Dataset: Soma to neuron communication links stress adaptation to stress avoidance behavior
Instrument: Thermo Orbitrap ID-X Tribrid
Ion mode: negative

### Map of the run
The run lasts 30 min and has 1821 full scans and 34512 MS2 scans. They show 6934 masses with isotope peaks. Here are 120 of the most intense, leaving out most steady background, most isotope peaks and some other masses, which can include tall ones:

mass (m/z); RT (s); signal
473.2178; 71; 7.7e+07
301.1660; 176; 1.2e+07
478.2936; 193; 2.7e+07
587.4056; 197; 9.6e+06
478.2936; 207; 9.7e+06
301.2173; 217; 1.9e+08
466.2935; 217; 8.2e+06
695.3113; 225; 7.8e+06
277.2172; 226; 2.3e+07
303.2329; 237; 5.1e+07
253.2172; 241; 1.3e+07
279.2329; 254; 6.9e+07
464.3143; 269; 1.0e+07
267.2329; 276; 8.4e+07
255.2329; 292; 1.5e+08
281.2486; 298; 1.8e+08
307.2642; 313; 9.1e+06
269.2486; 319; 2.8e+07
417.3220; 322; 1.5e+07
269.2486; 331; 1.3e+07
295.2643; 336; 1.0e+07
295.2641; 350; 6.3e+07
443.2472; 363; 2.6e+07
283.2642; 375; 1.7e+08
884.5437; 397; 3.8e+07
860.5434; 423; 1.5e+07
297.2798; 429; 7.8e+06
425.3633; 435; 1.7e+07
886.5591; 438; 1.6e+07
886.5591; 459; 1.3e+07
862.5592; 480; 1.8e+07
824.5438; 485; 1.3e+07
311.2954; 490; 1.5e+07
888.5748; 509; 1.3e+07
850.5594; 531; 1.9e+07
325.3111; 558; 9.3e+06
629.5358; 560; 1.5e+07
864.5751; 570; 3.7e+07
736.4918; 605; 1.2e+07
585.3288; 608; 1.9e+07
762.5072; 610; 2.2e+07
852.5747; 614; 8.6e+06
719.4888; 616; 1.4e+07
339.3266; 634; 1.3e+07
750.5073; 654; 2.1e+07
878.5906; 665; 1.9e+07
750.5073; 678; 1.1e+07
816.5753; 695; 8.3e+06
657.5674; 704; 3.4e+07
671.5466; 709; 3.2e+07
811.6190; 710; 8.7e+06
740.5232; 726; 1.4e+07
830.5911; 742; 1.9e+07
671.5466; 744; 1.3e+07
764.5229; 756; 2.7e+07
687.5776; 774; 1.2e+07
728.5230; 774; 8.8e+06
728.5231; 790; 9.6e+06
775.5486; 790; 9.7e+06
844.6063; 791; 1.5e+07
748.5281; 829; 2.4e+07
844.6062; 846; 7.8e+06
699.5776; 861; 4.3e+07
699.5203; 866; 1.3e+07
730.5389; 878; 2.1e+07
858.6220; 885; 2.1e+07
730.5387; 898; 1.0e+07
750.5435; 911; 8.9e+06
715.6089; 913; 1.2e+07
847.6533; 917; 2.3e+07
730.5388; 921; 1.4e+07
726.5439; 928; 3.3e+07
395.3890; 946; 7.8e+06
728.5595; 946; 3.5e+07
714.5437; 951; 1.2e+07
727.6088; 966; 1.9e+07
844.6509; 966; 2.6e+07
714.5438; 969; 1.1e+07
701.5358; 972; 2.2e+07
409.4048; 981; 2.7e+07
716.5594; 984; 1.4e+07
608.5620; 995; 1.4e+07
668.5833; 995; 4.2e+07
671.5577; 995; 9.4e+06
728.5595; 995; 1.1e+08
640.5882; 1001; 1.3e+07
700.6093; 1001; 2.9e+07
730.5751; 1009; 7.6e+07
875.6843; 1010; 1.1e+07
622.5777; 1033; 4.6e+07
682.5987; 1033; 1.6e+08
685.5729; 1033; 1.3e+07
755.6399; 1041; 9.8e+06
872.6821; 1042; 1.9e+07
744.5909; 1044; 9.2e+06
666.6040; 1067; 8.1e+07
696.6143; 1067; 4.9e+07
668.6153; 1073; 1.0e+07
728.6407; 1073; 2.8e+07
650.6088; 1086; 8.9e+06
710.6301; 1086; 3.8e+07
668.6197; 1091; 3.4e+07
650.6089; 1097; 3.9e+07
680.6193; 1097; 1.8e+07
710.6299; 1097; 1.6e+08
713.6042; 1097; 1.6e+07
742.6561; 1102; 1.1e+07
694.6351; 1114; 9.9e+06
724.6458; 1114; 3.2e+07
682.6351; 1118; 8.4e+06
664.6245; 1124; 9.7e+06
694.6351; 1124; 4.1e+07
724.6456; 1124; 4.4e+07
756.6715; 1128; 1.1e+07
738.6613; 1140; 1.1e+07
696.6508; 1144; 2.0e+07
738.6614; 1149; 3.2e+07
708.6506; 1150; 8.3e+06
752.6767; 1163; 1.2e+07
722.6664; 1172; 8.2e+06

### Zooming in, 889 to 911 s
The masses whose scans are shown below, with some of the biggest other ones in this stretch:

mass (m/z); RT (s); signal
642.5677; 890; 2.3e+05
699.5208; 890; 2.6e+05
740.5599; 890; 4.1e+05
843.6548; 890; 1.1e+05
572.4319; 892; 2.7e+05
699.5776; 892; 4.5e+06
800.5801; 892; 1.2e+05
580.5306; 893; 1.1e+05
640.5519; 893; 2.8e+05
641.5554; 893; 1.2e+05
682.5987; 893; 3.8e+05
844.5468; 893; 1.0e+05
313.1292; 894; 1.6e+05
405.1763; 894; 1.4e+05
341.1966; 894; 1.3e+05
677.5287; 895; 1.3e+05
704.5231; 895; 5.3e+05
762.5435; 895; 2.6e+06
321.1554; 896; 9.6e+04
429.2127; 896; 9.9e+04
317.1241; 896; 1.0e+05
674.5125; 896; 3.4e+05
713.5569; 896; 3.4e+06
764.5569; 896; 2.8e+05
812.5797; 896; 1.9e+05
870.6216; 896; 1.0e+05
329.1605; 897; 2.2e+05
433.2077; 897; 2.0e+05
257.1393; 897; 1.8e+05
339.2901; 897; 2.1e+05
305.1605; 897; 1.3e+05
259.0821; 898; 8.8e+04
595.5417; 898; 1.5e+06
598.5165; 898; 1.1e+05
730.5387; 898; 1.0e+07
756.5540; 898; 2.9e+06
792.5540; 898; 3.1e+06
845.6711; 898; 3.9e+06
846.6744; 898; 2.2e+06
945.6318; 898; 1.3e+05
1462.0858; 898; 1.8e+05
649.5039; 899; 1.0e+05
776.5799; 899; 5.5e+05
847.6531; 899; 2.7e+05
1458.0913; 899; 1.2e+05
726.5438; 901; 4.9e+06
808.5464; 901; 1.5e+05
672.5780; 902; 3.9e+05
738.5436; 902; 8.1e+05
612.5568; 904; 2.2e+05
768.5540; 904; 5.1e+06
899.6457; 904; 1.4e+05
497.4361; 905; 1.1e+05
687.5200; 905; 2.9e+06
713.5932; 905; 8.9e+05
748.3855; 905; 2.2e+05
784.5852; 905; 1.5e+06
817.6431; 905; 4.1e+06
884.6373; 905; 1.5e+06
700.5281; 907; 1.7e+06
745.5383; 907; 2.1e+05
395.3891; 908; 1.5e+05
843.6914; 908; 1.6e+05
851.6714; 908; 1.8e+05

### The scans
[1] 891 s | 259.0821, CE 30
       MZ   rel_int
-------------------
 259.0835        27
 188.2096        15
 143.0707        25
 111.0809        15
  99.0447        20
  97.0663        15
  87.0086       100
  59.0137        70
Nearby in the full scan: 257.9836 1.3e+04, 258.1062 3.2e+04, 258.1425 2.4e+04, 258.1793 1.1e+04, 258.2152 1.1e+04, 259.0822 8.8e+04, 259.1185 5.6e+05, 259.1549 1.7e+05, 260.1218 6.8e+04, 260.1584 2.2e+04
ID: Assigned product ions: 143.0707 C7H11O3-, 87.0086 C3H3O3-, 59.0137 C2H3O2-. The ion is C11H15O7-.

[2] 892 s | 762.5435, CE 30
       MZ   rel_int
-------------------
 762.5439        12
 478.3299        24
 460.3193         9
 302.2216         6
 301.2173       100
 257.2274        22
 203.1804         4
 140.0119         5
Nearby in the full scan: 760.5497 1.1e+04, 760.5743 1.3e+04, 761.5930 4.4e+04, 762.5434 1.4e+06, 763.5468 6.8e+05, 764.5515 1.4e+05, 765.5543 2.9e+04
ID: Fragments: 478.3299 C24H49NO6P-, 301.2173 C20H29O2-, 257.2274 C19H29-. The ion is C44H77NO7P-.

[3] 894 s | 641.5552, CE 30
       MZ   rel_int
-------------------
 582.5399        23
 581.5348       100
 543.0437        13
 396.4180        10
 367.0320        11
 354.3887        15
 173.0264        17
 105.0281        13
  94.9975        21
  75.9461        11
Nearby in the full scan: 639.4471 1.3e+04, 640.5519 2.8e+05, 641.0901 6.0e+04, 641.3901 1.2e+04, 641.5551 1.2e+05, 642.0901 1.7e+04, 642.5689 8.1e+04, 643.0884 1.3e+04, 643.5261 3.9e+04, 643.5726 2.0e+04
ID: Mass differences fit C2H4O2 to 581.5348. The ion is C38H74NO6-. What was isolated is the M+1 isotope of that ion.

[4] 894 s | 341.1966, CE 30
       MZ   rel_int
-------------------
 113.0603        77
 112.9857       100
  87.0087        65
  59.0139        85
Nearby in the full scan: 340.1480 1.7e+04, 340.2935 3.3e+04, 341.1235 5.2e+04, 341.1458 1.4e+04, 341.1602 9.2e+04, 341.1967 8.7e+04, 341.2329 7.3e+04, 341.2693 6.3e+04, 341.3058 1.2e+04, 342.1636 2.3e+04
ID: Assigned ions: 113.0603 C6H9O2-, 59.0139 C2H3O2-. Best ion formula, uncertain: C18H29O6-. The spectrum may be mixed.

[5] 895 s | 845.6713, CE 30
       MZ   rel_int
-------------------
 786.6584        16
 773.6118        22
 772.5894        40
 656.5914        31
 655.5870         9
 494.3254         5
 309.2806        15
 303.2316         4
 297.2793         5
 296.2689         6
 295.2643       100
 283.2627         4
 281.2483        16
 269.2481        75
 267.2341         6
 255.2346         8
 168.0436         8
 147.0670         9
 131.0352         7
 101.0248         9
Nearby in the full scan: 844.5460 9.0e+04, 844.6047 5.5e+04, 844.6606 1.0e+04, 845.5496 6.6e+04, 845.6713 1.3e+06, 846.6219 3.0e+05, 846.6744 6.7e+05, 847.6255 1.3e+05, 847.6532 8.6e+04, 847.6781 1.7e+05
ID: No annotation.

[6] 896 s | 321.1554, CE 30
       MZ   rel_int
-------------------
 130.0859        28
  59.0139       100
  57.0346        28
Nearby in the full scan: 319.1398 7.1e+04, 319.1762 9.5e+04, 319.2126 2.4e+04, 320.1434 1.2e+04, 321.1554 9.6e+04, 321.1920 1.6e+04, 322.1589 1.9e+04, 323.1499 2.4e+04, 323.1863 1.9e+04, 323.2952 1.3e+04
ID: Fragments: 59.0139 C2H3O2-, 57.0346 C3H5O-. Best ion formula, uncertain: C14H25O8-.

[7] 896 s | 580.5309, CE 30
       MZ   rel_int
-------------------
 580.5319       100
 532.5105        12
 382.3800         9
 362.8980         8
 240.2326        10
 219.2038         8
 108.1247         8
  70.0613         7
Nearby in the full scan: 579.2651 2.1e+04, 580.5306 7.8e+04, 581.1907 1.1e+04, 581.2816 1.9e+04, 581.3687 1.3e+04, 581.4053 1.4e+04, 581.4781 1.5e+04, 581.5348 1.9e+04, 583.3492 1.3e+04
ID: Assigned ions: 532.5105 C35H66NO2-, 240.2326 C15H30NO-. Best ion formula, uncertain: C36H70NO4-.

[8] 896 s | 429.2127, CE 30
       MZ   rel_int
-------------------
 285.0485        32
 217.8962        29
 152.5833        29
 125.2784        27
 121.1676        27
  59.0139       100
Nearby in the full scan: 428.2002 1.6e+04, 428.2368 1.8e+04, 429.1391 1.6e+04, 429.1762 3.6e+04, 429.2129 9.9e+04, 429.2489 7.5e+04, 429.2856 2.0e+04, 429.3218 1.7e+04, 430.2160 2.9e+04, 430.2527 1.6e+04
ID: The ion is C21H33O9-. A better scan would help confirm this. Much of the strong signal is not assigned to this ion. The spectrum may be mixed.

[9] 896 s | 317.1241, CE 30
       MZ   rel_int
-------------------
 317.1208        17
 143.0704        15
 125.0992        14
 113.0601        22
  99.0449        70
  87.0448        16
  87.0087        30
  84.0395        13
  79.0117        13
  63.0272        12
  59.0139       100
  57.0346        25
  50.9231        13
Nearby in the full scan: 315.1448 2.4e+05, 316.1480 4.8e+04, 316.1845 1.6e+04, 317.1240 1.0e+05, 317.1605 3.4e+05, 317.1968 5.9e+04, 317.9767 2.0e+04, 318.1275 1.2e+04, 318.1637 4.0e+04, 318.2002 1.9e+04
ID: Assigned product ions: 99.0449 C5H7O2-, 87.0087 C3H3O3-, 59.0139 C2H3O2-. Best ion formula, uncertain: C14H21O8-. The spectrum may be mixed.

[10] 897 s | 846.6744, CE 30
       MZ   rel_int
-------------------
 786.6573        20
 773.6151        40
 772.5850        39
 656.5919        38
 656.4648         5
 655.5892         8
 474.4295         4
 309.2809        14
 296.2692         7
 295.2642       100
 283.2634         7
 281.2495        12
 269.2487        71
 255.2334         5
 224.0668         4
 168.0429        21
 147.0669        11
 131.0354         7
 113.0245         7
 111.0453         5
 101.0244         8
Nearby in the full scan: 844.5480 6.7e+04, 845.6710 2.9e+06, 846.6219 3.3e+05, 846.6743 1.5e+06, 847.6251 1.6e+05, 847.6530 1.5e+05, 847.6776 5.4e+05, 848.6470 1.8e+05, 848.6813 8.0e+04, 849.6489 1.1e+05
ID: No annotation.

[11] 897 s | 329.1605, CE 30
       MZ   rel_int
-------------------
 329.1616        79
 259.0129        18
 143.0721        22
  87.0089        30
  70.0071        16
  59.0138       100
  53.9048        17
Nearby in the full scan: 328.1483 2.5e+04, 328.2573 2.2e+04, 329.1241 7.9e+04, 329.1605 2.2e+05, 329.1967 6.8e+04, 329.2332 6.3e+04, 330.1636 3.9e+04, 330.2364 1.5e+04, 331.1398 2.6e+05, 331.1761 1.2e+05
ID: Best ion formula, uncertain: C16H25O7-. A better scan would help confirm this.

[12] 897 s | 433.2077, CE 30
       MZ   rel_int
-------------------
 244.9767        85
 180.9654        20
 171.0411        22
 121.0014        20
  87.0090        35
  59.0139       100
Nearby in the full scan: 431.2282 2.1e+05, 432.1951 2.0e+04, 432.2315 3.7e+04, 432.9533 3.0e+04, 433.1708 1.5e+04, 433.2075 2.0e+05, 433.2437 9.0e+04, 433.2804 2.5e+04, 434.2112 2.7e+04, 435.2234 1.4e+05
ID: Best ion formula, uncertain: C20H33O10-. A better scan would help confirm this. Much of the strong signal is not assigned to this ion.

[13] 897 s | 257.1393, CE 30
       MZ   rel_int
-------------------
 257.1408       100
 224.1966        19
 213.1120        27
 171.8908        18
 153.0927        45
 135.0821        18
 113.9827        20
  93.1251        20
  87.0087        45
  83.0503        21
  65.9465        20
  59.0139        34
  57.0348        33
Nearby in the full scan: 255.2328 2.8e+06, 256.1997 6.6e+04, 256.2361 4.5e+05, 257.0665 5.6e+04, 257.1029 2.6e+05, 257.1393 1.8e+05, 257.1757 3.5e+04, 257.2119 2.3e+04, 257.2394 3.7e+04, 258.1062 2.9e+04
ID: Assigned product ions: 153.0927 C9H13O2-, 87.0087 C3H3O3-, 59.0139 C2H3O2-, 57.0348 C3H5O-. Best ion formula, uncertain: C13H21O5-. The spectrum may be mixed.

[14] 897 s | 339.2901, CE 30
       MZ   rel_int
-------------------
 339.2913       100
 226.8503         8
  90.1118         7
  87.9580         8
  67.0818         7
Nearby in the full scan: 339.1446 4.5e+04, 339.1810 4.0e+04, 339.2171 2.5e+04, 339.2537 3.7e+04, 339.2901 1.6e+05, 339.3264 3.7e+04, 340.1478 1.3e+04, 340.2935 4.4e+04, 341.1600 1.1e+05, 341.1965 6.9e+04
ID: Best ion formula, uncertain: C21H39O3-. The spectrum may be mixed.

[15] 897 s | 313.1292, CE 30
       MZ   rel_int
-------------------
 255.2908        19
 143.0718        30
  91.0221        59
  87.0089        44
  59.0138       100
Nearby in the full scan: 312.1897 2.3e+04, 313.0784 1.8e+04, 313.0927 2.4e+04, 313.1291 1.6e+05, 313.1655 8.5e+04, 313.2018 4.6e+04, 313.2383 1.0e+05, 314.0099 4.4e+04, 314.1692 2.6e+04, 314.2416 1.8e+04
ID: Best ion formula, uncertain: C15H21O7-. This ion alone may not settle the call. The spectrum may be mixed.

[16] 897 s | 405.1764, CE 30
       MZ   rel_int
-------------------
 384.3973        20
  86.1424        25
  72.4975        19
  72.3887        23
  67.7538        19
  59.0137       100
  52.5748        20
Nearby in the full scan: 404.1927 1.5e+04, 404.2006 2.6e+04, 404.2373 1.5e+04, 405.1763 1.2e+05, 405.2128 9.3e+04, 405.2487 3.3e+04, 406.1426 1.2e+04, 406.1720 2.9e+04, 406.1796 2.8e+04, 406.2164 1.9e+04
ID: The ion is C18H29O10-. A better scan would help confirm this. Much of the strong signal is not assigned to this ion. The spectrum may be mixed.

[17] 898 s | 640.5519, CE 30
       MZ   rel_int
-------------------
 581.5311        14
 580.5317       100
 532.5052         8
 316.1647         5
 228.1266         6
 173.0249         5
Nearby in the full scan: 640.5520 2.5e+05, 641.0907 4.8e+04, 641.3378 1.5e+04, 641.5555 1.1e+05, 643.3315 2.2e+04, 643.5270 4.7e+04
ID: Mass differences fit C2H4O2 to 580.5317. Likely the lipid Cer 36:1;O3 (C36H71NO4, [M+CH3COO]-).

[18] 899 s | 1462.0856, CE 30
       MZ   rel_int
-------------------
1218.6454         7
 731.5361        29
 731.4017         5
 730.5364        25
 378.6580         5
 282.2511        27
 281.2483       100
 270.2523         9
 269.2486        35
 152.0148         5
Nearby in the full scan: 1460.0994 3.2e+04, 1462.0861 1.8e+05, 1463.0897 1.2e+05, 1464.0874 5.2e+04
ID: [2M-H]- of PE 35:1, C40H78NO8P. This ion alone may not settle the call.

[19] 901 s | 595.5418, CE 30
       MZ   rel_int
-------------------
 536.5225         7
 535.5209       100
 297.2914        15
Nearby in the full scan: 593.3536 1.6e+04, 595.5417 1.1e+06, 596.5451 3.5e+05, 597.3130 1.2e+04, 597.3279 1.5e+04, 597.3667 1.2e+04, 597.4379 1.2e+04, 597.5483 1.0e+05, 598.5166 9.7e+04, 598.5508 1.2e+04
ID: Fragment formulas: 535.5209 C34H67N2O2-, 297.2914 C18H37N2O-. Likely formula C34H68N2O2 ([M+CH3COO]-, ion C36H71N2O4-).
Candidates for C34H68N2O2 [M+CH3COO]-, with the chance of each:
- N-[2-(hexadecanoylamino)ethyl]hexadecanamide, CCCCCCCCCCCCCCCC(=O)NCCNC(=O)CCCCCCCCCCCCCCC: 18%
- N-[1-(hexadecanoylamino)ethyl]hexadecanamide, CCCCCCCCCCCCCCCC(=O)NC(C)NC(=O)CCCCCCCCCCCCCCC: 5%
- none of these: 77%

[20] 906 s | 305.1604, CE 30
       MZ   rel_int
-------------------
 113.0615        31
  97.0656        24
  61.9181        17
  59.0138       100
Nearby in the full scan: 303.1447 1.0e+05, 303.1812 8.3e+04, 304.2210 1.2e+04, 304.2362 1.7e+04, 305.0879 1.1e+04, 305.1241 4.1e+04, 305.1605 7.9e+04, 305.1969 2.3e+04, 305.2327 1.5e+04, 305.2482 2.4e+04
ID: Fragment formulas: 113.0615 C6H9O2-, 97.0656 C6H9O-, 59.0138 C2H3O2-. The ion is C14H25O7-.

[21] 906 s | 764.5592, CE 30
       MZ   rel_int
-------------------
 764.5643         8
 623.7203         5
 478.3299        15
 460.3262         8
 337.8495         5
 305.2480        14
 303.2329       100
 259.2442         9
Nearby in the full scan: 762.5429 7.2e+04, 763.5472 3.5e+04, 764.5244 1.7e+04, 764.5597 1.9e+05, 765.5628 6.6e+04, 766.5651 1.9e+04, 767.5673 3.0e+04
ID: Assigned ions: 478.3299 C24H49NO6P-, 305.2480 C20H33O2-, 303.2329 C20H31O2-. Likely formula C44H80NO7P ([M-H]-, ion C44H79NO7P-).

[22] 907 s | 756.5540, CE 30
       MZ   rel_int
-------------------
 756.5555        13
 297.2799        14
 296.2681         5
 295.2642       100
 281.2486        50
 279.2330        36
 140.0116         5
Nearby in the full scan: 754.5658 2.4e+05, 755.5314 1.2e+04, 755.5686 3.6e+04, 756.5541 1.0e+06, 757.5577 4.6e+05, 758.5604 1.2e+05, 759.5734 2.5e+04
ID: Peaks explained: 295.2642 C19H35O2-, 281.2486 C18H33O2-, 279.2330 C18H31O2-. PE 18:1_19:1, C42H80NO8P, [M-H]-; phosphatidylethanolamine by its class-specific fragments.

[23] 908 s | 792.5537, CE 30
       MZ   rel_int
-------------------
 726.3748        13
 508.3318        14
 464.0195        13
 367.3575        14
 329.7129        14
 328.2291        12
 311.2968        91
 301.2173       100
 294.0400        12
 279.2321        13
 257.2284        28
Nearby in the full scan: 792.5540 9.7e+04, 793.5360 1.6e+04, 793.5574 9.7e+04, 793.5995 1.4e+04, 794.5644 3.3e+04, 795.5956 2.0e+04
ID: Assigned product ions: 301.2173 C20H29O2-, 257.2284 C19H29-. The ion is C45H79NO8P-.

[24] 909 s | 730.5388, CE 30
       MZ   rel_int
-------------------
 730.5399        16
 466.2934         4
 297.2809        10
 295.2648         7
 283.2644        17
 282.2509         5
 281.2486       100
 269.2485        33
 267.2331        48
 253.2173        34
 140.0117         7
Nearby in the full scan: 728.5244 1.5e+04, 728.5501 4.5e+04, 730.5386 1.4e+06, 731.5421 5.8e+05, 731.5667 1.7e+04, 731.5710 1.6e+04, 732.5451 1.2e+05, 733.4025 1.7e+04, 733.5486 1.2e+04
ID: Appears at about the same time as scan 18, and together they fit one molecule, C40H78NO8P, as [2M-H]- there and [M-H]- here. Fragments: 281.2486 C18H33O2-, 267.2331 C17H31O2-, 253.2173 C16H29O2-. PE 35:1, C40H78NO8P, [M-H]-; phosphatidylethanolamine by its class-specific fragments.

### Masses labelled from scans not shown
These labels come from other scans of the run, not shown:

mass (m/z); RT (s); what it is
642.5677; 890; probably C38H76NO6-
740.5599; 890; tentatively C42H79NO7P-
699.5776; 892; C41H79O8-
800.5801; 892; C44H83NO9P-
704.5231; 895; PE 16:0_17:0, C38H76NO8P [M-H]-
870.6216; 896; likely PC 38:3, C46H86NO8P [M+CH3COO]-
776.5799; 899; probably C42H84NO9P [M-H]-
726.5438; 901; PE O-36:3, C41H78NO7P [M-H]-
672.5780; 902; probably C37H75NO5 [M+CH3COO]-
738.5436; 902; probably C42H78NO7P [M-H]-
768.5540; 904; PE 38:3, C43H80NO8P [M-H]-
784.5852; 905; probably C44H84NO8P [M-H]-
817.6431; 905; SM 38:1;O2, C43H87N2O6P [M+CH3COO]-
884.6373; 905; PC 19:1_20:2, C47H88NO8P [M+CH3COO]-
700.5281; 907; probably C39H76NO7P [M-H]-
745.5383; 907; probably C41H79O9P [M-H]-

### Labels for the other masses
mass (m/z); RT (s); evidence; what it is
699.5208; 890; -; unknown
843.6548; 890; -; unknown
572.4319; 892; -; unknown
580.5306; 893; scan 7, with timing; probably [M-H]- of the molecule that gives 640.5519 (likely Cer 36:1;O3)
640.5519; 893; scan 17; likely Cer 36:1;O3, C36H71NO4 [M+CH3COO]-
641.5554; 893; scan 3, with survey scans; probably an isotope peak of 640.5519
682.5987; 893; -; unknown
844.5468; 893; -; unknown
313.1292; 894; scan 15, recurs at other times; tentatively C15H21O7- (the spectrum may be mixed) (perhaps background, or a peak's tail)
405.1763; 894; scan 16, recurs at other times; probably C18H29O10- (the spectrum may be mixed) (perhaps background, or a peak's tail)
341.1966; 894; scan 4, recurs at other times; tentatively C18H29O6- (the spectrum may be mixed) (perhaps background, or a peak's tail)
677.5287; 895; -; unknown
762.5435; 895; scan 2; C44H77NO7P-
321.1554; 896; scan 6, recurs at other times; tentatively C14H25O8- (perhaps background, or a peak's tail)
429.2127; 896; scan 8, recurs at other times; probably C21H33O9- (the spectrum may be mixed) (perhaps background, or a peak's tail)
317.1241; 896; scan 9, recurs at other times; tentatively C14H21O8- (the spectrum may be mixed) (perhaps background, or a peak's tail)
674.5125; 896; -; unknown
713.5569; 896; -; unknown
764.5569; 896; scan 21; probably C44H80NO7P [M-H]-
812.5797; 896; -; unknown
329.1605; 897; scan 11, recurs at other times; tentatively C16H25O7- (perhaps background, or a peak's tail)
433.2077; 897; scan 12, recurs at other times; tentatively C20H33O10- (the spectrum may be mixed) (perhaps background, or a peak's tail)
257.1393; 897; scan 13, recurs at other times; tentatively C13H21O5- (the spectrum may be mixed) (perhaps background, or a peak's tail)
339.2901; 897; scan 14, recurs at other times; tentatively C21H39O3- (the spectrum may be mixed) (perhaps background, or a peak's tail)
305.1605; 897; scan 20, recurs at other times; C14H25O7- (perhaps background, or a peak's tail)
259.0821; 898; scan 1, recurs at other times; C11H15O7- (perhaps background, or a peak's tail)
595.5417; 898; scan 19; probably C34H68N2O2 [M+CH3COO]-
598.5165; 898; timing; probably [M+NO3]- of the molecule that gives 595.5417 (C34H68N2O2)
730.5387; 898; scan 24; PE 35:1, C40H78NO8P [M-H]-
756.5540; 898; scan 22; PE 18:1_19:1, C42H80NO8P [M-H]-
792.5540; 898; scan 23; C45H79NO8P-
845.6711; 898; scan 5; unknown
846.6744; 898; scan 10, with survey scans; probably an isotope peak of 845.6711
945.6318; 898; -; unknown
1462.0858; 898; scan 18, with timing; probably [2M-H]- of the molecule that gives 730.5387 (PE 35:1)
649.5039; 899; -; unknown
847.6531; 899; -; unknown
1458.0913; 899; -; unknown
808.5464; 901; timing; probably [M-H+CH3COONa]- of the molecule that gives 726.5438 (PE O-36:3)
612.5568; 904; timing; probably [M-H]- of the molecule that gives 672.5780 (C37H75NO5)
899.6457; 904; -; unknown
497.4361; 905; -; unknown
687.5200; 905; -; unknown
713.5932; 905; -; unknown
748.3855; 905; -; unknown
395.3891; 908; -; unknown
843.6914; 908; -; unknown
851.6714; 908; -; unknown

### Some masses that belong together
- At 893 s, 2 masses probably come from one molecule, likely Cer 36:1;O3 (C36H71NO4): 640.5519 [M+CH3COO]- and 580.5306 [M-H]-.
- At 898 s, 2 masses probably come from one molecule, PE 35:1 (C40H78NO8P): 730.5387 [M-H]- and 1462.0858 [2M-H]-.
- At 898 s, 2 masses probably come from one molecule, C34H68N2O2: 595.5417 [M+CH3COO]- and 598.5165 [M+NO3]-.
- At 901 s, 2 masses probably come from one molecule, PE O-36:3 (C41H78NO7P): 726.5438 [M-H]- and 808.5464 [M-H+CH3COONa]-.
- At 902 s, 2 masses probably come from one molecule, C37H75NO5: 672.5780 [M+CH3COO]- and 612.5568 [M-H]-.